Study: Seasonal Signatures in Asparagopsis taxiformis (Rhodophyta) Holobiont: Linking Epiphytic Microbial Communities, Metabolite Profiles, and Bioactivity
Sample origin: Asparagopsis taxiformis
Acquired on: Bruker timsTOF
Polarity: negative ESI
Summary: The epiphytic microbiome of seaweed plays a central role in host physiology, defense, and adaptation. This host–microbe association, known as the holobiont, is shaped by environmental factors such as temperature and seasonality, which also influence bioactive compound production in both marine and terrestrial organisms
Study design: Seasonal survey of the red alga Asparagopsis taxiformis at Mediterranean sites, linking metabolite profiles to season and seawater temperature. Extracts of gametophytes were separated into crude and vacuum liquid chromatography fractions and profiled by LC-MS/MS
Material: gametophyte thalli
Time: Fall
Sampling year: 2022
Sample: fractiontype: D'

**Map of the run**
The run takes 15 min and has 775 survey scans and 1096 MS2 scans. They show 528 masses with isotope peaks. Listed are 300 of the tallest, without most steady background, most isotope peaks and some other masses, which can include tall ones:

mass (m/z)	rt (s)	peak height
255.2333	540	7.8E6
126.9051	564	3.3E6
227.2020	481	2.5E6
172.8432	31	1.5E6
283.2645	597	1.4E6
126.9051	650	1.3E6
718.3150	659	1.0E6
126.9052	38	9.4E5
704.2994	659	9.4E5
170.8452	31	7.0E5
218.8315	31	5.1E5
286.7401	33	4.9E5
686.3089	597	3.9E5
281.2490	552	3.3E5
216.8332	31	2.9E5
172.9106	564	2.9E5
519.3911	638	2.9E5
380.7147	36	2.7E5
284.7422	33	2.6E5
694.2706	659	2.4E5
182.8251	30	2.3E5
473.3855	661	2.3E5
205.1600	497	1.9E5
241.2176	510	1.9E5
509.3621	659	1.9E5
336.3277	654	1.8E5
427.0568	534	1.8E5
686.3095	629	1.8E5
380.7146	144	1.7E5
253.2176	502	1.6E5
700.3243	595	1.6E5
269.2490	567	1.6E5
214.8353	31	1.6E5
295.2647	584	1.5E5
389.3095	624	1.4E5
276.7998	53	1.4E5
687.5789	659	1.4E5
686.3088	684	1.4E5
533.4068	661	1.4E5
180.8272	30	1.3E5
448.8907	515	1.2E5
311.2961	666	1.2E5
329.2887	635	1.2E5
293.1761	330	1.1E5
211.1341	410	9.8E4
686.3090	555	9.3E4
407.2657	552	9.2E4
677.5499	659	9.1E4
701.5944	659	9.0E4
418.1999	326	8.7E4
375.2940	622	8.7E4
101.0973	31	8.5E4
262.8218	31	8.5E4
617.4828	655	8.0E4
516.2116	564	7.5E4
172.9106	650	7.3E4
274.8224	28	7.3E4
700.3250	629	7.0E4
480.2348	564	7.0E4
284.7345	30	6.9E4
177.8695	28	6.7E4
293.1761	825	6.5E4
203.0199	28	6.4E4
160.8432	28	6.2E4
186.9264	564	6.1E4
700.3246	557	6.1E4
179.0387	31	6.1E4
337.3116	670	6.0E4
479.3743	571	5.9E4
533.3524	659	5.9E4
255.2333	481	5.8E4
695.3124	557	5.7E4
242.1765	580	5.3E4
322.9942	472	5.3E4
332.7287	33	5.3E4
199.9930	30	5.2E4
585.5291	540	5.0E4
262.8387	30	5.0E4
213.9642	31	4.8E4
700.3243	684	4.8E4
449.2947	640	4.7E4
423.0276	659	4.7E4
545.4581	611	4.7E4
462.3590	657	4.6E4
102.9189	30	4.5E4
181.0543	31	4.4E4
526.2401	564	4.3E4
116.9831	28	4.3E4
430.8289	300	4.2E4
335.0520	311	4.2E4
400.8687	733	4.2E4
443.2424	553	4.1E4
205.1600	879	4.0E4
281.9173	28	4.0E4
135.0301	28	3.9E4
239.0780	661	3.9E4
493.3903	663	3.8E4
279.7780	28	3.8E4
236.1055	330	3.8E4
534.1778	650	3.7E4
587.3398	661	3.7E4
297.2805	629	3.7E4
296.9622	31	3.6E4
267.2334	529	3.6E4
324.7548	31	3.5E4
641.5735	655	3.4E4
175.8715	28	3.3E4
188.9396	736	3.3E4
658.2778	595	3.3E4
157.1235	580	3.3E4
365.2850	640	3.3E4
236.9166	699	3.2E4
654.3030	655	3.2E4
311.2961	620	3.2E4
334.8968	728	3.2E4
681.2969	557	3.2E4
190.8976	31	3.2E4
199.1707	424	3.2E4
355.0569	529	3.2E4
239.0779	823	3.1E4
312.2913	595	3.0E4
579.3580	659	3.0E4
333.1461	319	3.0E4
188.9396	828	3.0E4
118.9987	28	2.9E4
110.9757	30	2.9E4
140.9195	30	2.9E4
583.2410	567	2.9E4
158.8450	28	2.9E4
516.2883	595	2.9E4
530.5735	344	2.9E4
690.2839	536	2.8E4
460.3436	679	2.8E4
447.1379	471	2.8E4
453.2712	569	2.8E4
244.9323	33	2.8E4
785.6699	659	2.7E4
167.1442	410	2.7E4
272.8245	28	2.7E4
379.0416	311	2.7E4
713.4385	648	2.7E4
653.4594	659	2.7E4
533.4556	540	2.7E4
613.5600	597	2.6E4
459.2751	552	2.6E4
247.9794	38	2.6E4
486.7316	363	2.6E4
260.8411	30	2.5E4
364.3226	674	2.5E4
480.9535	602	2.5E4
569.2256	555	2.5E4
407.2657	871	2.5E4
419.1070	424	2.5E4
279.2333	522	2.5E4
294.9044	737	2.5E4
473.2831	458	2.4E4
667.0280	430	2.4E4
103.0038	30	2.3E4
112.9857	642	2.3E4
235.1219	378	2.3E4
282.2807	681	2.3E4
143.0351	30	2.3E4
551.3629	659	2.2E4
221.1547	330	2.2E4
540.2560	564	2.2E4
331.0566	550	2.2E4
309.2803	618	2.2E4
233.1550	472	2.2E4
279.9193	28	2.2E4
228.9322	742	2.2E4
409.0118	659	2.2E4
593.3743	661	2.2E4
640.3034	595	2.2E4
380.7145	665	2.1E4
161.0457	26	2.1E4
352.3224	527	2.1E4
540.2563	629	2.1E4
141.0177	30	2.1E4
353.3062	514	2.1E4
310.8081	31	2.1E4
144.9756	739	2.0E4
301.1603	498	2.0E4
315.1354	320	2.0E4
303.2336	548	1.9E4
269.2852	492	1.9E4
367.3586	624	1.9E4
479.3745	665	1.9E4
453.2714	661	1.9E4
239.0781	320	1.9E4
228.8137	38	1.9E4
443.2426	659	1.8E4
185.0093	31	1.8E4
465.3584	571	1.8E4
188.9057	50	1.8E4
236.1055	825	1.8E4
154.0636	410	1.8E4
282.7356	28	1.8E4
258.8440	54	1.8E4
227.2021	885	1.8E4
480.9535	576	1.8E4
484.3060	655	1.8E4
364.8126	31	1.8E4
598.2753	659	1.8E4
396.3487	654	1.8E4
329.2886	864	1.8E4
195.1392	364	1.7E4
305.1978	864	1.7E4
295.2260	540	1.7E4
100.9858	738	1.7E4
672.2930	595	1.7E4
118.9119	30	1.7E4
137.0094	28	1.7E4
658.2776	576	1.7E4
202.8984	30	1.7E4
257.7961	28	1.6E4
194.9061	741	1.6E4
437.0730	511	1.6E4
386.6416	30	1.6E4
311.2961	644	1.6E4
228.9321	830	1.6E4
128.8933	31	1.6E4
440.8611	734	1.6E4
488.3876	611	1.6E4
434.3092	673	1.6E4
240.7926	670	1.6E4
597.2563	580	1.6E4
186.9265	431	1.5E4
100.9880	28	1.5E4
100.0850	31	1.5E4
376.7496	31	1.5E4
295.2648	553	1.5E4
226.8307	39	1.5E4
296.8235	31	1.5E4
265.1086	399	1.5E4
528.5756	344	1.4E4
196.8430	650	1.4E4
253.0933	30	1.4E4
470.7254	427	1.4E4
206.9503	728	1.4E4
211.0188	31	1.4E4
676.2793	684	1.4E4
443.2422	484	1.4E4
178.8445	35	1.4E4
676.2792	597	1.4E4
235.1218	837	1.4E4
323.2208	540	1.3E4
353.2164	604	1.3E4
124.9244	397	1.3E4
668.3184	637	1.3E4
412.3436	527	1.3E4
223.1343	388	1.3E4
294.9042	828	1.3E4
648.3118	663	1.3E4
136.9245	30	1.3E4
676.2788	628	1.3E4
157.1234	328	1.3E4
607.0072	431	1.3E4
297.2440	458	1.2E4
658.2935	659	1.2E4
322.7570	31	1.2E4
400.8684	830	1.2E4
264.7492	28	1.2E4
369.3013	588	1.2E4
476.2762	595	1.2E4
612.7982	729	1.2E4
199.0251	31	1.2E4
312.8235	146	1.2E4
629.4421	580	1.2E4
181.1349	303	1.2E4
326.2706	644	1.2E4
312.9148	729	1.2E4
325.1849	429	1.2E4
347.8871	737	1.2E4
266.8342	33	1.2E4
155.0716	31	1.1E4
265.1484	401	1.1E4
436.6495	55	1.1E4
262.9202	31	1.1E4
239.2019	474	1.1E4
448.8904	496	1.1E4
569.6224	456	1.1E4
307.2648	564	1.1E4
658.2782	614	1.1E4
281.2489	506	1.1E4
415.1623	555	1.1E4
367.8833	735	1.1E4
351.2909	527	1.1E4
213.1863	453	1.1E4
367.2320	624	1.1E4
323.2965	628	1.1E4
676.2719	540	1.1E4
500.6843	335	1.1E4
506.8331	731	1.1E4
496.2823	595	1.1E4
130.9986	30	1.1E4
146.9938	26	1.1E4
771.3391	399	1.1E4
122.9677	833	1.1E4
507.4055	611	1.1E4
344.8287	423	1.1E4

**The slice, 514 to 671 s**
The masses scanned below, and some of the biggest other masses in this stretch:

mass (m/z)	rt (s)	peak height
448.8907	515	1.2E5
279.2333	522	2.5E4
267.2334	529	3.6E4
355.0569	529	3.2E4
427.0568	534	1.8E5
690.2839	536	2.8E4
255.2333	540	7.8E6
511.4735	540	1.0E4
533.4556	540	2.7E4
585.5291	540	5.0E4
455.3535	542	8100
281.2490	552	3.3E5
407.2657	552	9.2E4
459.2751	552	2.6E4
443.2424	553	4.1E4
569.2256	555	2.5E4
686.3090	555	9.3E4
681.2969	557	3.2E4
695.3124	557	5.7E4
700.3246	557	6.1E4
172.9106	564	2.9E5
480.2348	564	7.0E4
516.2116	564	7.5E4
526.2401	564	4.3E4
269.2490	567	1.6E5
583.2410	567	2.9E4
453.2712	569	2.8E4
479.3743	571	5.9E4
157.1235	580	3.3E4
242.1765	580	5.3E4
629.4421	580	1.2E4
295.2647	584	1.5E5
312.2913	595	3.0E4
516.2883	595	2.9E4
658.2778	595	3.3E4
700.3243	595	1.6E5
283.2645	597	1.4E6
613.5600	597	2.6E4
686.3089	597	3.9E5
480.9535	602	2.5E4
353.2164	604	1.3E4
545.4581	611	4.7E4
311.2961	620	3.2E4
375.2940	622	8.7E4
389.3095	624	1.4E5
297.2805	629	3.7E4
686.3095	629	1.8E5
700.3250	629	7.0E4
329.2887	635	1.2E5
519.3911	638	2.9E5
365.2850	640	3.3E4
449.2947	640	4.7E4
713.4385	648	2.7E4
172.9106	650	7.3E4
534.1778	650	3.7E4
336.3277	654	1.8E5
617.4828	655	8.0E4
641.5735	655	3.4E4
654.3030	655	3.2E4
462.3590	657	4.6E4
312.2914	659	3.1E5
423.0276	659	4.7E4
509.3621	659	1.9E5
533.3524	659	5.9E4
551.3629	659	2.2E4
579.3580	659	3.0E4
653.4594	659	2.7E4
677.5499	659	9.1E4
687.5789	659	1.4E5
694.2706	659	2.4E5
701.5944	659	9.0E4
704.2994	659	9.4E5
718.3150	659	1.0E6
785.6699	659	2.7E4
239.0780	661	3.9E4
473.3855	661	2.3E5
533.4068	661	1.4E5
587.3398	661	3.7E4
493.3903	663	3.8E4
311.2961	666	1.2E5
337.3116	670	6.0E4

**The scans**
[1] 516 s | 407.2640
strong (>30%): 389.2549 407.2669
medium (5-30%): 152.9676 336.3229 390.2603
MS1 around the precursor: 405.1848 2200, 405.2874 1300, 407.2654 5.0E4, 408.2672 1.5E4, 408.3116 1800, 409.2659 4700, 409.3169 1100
Tentative composition C24H39O3S-. A better scan would help confirm this.

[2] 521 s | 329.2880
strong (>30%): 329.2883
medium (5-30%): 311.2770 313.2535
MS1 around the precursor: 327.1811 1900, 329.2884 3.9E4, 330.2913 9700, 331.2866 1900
Tentative composition C20H41OS-. A better scan would help confirm this. Confidence 0.77.
Fragment ions:
- 329.2883 C20H41OS- (precursor)
- 311.2770 C20H39S- loss of H2O

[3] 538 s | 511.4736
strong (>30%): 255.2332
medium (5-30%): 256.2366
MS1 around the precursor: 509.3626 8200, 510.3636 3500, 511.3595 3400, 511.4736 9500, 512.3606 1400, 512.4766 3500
The ion is C32H63O4-. Confidence 0.99.
Fragment ions:
- 255.2332 C16H31O2-

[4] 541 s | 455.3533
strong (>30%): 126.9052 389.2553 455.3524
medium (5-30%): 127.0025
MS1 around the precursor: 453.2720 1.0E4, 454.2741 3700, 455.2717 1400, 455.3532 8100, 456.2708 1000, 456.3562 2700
Tentative composition C30H47O3-. Some main peaks are unassigned, so the spectrum may be mixed.

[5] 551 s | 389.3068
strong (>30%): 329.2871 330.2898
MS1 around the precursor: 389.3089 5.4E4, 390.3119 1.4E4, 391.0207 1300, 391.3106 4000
The ion is C25H41O3-. A better scan would help confirm this.

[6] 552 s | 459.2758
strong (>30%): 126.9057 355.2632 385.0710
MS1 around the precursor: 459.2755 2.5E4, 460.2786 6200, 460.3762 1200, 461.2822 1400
Tentative composition C27H39O6-. Confidence 0.89.
Fragment ions:
- 355.2632 C24H35O2- loss of C3H4O4

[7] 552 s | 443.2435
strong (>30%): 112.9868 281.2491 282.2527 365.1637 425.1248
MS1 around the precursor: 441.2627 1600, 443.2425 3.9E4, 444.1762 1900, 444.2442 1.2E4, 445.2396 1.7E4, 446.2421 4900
The ion is C26H35O6-. A better scan would help confirm this. Some main peaks are unassigned, so the spectrum may be mixed.

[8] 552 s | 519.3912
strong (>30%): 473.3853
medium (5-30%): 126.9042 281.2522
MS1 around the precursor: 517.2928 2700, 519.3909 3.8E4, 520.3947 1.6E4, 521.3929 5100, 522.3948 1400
Tentative composition C28H55O8-. Confidence 0.89.
Fragment ions:
- 473.3853 C27H53O6- loss of CH2O2

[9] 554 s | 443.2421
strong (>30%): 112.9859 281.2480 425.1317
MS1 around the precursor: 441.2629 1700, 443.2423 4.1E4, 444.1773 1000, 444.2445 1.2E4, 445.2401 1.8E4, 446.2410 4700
The ion is C26H35O6-. A better scan would help confirm this. Some main peaks are unassigned, so the spectrum may be mixed.

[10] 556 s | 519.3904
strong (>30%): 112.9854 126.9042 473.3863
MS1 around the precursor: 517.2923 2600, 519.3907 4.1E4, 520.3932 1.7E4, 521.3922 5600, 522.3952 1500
The ion is C28H55O8-. A better scan would help confirm this. Some main peaks are unassigned, so the spectrum may be mixed.

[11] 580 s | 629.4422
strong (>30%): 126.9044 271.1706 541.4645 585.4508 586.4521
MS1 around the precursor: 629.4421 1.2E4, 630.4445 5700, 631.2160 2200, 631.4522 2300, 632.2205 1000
The ion is C38H61O7-. Confidence 0.91.
Fragment ions:
- 585.4508 C37H61O5- loss of CO2
- 541.4645 C36H61O3- loss of C2O4
- 271.1706 C18H23O2-
Structure candidates for C38H62O7 [M-H]-, most likely first:
- CCCCCCCCCCCCC1=CC(C(=O)O)C2C(=O)C(C(=O)OC)=C(CCCCCCCCCCCC)C2C1C(=O)OC 37%
- not listed 63%

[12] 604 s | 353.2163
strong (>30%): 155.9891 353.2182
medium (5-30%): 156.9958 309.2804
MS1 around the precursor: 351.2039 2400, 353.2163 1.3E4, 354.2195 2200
Tentative composition C20H33O3S-. Confidence 0.52.
Fragment ions:
- 353.2182 C20H33O3S- (precursor)
- 156.9958 C6H5O3S- loss of C14H28
- 155.9891 C6H4O3S-•
Structure candidates for C20H34O3S [M-H]-, most likely first:
- tetradecan-2-yl benzenesulfonate, CCCCCCCCCCCCC(C)OS(=O)(=O)c1ccccc1 10%
- not listed 90%

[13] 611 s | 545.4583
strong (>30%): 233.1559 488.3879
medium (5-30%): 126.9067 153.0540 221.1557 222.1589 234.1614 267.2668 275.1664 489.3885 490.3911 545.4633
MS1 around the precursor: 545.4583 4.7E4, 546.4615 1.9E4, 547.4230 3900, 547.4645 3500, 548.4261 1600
C35H61O4-; most likely C35H62O4 as [M-H]-. No structure assigned. Confidence 0.99.
Fragment ions:
- 545.4633 C35H61O4- (precursor)
- 488.3879 C31H52O4-•
- 275.1664 C17H23O3-
- 221.1557 C14H21O2-
Structure candidates for C35H62O4 [M-H]-, most likely first:
- CCCCCCCCCCCCCCCCCCOC(=O)CCc1cc(C(C)(C)C)c(O)c(C(C)(C)C)c1O (in silico) 14%
- CCCCCCCCCCCCCCCCCCOC(=O)CCc1c(O)cc(C(C)(C)C)c(O)c1C(C)(C)C 10%
- CCCCCCCCCCCCCCCCCCOC(=O)C(C)c1c(O)cc(C(C)(C)C)c(O)c1C(C)(C)C 4%
- not listed 72%

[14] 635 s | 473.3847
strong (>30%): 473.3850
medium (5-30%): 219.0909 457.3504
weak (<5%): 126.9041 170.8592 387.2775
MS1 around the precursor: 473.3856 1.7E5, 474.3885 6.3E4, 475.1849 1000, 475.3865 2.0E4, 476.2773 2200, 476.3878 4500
Tentative composition C27H53O6-. A better scan would help confirm this.

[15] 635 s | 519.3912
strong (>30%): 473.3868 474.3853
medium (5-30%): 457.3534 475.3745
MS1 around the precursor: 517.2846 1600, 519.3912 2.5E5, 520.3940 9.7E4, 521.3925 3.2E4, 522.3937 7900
Tentative composition C28H55O8-. Confidence 0.72.
Fragment ions:
- 473.3868 C27H53O6- loss of CH2O2
- 457.3534 C26H49O6- loss of C2H6O2

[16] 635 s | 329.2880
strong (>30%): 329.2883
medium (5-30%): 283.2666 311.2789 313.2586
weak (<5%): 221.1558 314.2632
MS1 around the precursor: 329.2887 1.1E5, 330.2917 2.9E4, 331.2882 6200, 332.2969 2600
Tentative composition C19H38NO3-. What was isolated is the M+1 isotope of that ion.

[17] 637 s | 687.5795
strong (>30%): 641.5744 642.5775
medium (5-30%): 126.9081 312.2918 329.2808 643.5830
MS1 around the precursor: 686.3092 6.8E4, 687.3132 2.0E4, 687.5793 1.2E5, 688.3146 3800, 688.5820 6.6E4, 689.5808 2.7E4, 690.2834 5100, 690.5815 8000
Reads as inorganic or metal-containing ion. Confidence 0.80.

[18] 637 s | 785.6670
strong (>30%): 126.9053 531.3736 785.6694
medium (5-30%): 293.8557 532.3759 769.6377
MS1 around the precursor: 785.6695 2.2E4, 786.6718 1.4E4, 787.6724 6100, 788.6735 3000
Tentative composition C50H89O6-. A better scan would help confirm this.

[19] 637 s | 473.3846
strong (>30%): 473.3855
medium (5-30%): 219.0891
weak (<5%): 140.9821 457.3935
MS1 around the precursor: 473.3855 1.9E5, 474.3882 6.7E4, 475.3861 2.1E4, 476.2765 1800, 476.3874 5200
The ion is C27H53O6-. A better scan would help confirm this.

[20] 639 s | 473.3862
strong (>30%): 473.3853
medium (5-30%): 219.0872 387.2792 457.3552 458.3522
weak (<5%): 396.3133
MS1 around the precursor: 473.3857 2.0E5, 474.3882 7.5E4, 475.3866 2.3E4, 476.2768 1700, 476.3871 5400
The ion is C27H53O6-. A better scan would help confirm this. Confidence 0.92.
Fragment ions:
- 473.3853 C27H53O6- (precursor)
- 457.3552 C26H49O6- loss of CH4
- 219.0872 C9H15O6-

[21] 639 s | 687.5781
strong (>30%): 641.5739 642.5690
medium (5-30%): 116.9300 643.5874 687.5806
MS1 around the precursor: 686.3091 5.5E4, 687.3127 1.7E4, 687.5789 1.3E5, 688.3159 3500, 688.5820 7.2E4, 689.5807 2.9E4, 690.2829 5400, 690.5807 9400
Reads as inorganic or metal-containing ion. Confidence 0.80.

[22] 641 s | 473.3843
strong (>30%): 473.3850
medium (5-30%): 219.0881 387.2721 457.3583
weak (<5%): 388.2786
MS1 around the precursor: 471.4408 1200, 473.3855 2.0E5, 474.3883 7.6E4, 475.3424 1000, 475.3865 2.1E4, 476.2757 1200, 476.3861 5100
The ion is C27H53O6-. A better scan would help confirm this.

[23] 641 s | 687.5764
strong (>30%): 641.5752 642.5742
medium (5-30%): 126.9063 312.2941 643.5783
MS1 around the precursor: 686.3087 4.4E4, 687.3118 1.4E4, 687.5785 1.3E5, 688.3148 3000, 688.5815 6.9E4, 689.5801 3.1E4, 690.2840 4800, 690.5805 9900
Reads as inorganic or metal-containing ion. Confidence 0.80.

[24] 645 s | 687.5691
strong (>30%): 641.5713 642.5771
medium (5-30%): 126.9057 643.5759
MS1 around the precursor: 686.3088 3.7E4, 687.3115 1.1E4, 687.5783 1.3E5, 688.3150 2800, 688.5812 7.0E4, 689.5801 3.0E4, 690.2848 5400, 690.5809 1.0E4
Reads as inorganic or metal-containing ion. Confidence 0.80.

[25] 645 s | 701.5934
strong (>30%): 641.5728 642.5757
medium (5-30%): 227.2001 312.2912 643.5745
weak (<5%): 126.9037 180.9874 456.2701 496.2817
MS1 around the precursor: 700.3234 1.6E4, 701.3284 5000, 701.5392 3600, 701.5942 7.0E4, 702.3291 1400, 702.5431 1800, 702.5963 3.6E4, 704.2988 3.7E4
Tentative composition C41H81O8-. This ion alone may not settle the call. Confidence 0.56.
Fragment ions:
- 641.5728 C39H77O6- loss of C2H4O2

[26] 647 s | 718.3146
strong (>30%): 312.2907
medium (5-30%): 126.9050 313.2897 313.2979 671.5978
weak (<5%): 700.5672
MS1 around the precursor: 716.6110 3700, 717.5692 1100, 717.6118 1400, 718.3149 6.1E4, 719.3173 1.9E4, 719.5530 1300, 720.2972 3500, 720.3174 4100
Ranked ion formulas (unconfirmed): C29H52NO19- 0.45; C42H44N3O8- 0.15. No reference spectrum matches.

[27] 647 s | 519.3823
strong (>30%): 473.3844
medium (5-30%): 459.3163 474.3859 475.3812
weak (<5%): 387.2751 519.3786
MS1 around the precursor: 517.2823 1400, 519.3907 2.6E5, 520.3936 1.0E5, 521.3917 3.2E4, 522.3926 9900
Ranked ion formulas (unconfirmed): C28H56O6P- 0.70. If right, neutral C28H57O6P, [M-H]-. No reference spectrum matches.

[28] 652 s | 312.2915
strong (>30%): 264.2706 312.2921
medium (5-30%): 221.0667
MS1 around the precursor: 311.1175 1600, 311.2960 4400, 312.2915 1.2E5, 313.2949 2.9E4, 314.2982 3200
Tentative composition C19H38NO2-. Confidence 0.85.
Fragment ions:
- 312.2921 C19H38NO2- (precursor)
- 264.2706 C18H34N- loss of CH4O2

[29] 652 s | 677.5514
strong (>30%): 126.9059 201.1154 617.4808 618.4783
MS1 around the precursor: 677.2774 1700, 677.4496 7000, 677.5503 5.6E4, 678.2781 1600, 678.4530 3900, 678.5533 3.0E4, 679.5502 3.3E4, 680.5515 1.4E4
Appears at about the same time as scan 25, and the two masses fit one molecule, C39H78O6, as [M+CH3COO]- there and [M+Cl]- here. From this scan alone: Reads as inorganic or metal-containing ion. A better scan would help confirm this. Confidence 0.78.

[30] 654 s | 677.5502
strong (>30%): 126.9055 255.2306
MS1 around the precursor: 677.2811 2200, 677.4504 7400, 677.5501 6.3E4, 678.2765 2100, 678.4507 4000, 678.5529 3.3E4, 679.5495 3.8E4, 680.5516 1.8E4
Appears at about the same time as scan 25, and the two masses fit one molecule, C39H78O6, as [M+CH3COO]- there and [M+Cl]- here. From this scan alone: Reads as inorganic or metal-containing ion. A better scan would help confirm this. Confidence 0.78.

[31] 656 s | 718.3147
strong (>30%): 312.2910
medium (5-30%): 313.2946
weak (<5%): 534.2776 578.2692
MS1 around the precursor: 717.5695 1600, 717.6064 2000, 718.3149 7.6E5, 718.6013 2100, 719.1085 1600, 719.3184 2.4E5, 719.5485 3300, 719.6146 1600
Ranked ion formulas (unconfirmed): C40H46F2N3O5S- 0.17. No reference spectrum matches.

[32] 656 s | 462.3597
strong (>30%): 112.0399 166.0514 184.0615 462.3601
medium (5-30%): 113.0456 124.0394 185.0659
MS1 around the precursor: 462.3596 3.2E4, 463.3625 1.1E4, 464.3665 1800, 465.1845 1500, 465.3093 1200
Tentative composition C28H48NO4-. Confidence 0.57.
Fragment ions:
- 462.3601 C28H48NO4- (precursor)
- 184.0615 C8H10NO4-
- 166.0514 C8H8NO3-
- 112.0399 C5H6NO2-

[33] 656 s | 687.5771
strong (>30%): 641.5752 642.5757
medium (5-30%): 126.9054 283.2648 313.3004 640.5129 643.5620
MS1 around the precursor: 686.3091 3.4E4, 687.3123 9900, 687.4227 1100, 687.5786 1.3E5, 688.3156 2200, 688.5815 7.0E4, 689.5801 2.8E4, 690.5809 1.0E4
Appears at about the same time as scan 25, and together they fit one molecule, C39H78O6, as [M+CH3COO]- there and [M+HCOO]- here. From this scan alone: Reads as inorganic or metal-containing ion. Confidence 0.80.

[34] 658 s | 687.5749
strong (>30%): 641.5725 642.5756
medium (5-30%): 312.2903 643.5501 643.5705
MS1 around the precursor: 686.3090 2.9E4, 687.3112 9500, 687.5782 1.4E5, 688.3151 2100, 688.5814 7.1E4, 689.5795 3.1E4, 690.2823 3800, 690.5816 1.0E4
This mass peaks at the same time as that of scan 25, and together they fit one molecule, C39H78O6, as [M+CH3COO]- there and [M+HCOO]- here. Without that clue: Reads as inorganic or metal-containing ion. Confidence 0.80.

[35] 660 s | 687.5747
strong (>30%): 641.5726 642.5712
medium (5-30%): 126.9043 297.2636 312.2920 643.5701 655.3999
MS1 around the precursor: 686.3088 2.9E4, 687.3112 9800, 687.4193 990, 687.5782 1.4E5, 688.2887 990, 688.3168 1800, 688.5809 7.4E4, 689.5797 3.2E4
This mass peaks at the same time as that of scan 25, and together they fit one molecule, C39H78O6, as [M+CH3COO]- there and [M+HCOO]- here. From this scan alone: Reads as inorganic or metal-containing ion. Confidence 0.80.

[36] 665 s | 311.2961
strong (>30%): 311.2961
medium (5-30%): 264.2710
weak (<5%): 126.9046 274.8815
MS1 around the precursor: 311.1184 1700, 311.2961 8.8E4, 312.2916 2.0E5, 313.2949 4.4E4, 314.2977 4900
C20H39O2-; most likely C20H40O2 as [M-H]-. No structure assigned.

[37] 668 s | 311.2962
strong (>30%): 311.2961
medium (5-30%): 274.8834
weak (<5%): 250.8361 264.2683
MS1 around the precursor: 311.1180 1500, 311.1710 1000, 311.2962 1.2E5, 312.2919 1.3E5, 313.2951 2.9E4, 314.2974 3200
Tentative composition C20H39O2-.

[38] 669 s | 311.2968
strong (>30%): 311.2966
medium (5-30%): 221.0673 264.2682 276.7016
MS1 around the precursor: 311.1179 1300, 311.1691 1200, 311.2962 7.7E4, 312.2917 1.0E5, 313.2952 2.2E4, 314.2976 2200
The ion is C20H39O2-. A better scan would help confirm this.

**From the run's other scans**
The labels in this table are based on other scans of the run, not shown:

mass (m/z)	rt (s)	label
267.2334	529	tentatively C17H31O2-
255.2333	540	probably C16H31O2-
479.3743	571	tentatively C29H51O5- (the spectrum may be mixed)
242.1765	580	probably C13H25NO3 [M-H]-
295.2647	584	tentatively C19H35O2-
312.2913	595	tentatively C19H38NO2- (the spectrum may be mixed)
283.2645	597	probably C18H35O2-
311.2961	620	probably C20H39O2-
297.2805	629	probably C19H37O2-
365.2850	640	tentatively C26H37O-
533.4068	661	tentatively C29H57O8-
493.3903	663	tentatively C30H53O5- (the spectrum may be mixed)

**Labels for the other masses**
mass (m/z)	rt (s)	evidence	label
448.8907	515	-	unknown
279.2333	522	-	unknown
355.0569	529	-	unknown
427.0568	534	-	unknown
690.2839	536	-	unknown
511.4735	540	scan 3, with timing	probably [2M-H]- of the molecule that gives 255.2333 (C16H32O2)
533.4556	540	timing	probably [2M+Na-2H]- of the molecule that gives 255.2333 (C16H32O2)
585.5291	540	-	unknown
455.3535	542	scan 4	tentatively C30H47O3- (the spectrum may be mixed)
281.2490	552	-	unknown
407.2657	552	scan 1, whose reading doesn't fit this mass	unknown
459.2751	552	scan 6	tentatively C27H39O6-
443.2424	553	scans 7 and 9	probably C26H35O6- (the spectrum may be mixed)
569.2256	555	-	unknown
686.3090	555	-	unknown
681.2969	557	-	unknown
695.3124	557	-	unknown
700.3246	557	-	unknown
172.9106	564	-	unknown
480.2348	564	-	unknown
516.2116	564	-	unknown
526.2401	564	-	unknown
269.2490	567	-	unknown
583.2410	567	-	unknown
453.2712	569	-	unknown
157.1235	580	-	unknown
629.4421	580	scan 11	C38H61O7-
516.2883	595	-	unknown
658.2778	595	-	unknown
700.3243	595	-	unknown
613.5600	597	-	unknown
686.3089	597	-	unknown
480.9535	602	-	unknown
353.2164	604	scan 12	tentatively C20H33O3S-
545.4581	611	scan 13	probably C35H62O4 [M-H]-
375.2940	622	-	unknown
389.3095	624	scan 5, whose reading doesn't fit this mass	unknown
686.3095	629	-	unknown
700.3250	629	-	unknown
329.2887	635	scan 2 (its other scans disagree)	tentatively C20H41OS-
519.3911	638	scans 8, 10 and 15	tentatively C28H55O8-
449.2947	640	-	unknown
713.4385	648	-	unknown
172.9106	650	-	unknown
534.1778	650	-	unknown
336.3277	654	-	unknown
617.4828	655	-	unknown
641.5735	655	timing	probably [M-H]- of the molecule that gives 701.5944 (tentatively C39H78O6)
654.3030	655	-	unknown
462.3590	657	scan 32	tentatively C28H48NO4-
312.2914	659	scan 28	tentatively C19H38NO2-
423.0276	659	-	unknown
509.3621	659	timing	probably [M+Cl]- of the molecule that gives 533.4068 (tentatively C27H54O6)
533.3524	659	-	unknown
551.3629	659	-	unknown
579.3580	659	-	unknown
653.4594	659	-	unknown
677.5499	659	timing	probably [M+Cl]- of the molecule that gives 701.5944 (tentatively C39H78O6)
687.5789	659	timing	probably [M+HCOO]- of the molecule that gives 701.5944 (tentatively C39H78O6)
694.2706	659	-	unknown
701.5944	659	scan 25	tentatively C41H81O8-, which with 641.5735, 687.5789 and 677.5499 fits [M+CH3COO]- of C39H78O6
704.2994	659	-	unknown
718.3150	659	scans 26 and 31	unknown
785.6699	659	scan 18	tentatively C50H89O6-
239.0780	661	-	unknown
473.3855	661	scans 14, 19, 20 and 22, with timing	probably [M-H]- of the molecule that gives 533.4068 (tentatively C27H54O6)
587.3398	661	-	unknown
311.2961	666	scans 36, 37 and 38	probably C20H40O2 [M-H]-
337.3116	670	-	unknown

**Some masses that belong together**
- At 540 s, 3 masses probably come from one molecule, C16H32O2: 255.2333 [M-H]-, 511.4735 [2M-H]- and 533.4556 [2M+Na-2H]-.
- At 659 s, 4 masses probably come from one molecule, C39H78O6: 701.5944 [M+CH3COO]-, 641.5735 [M-H]-, 687.5789 [M+HCOO]- and 677.5499 [M+Cl]-.
- At 661 s, 3 masses probably come from one molecule, C27H54O6: 533.4068 [M+CH3COO]-, 473.3855 [M-H]- and 509.3621 [M+Cl]-.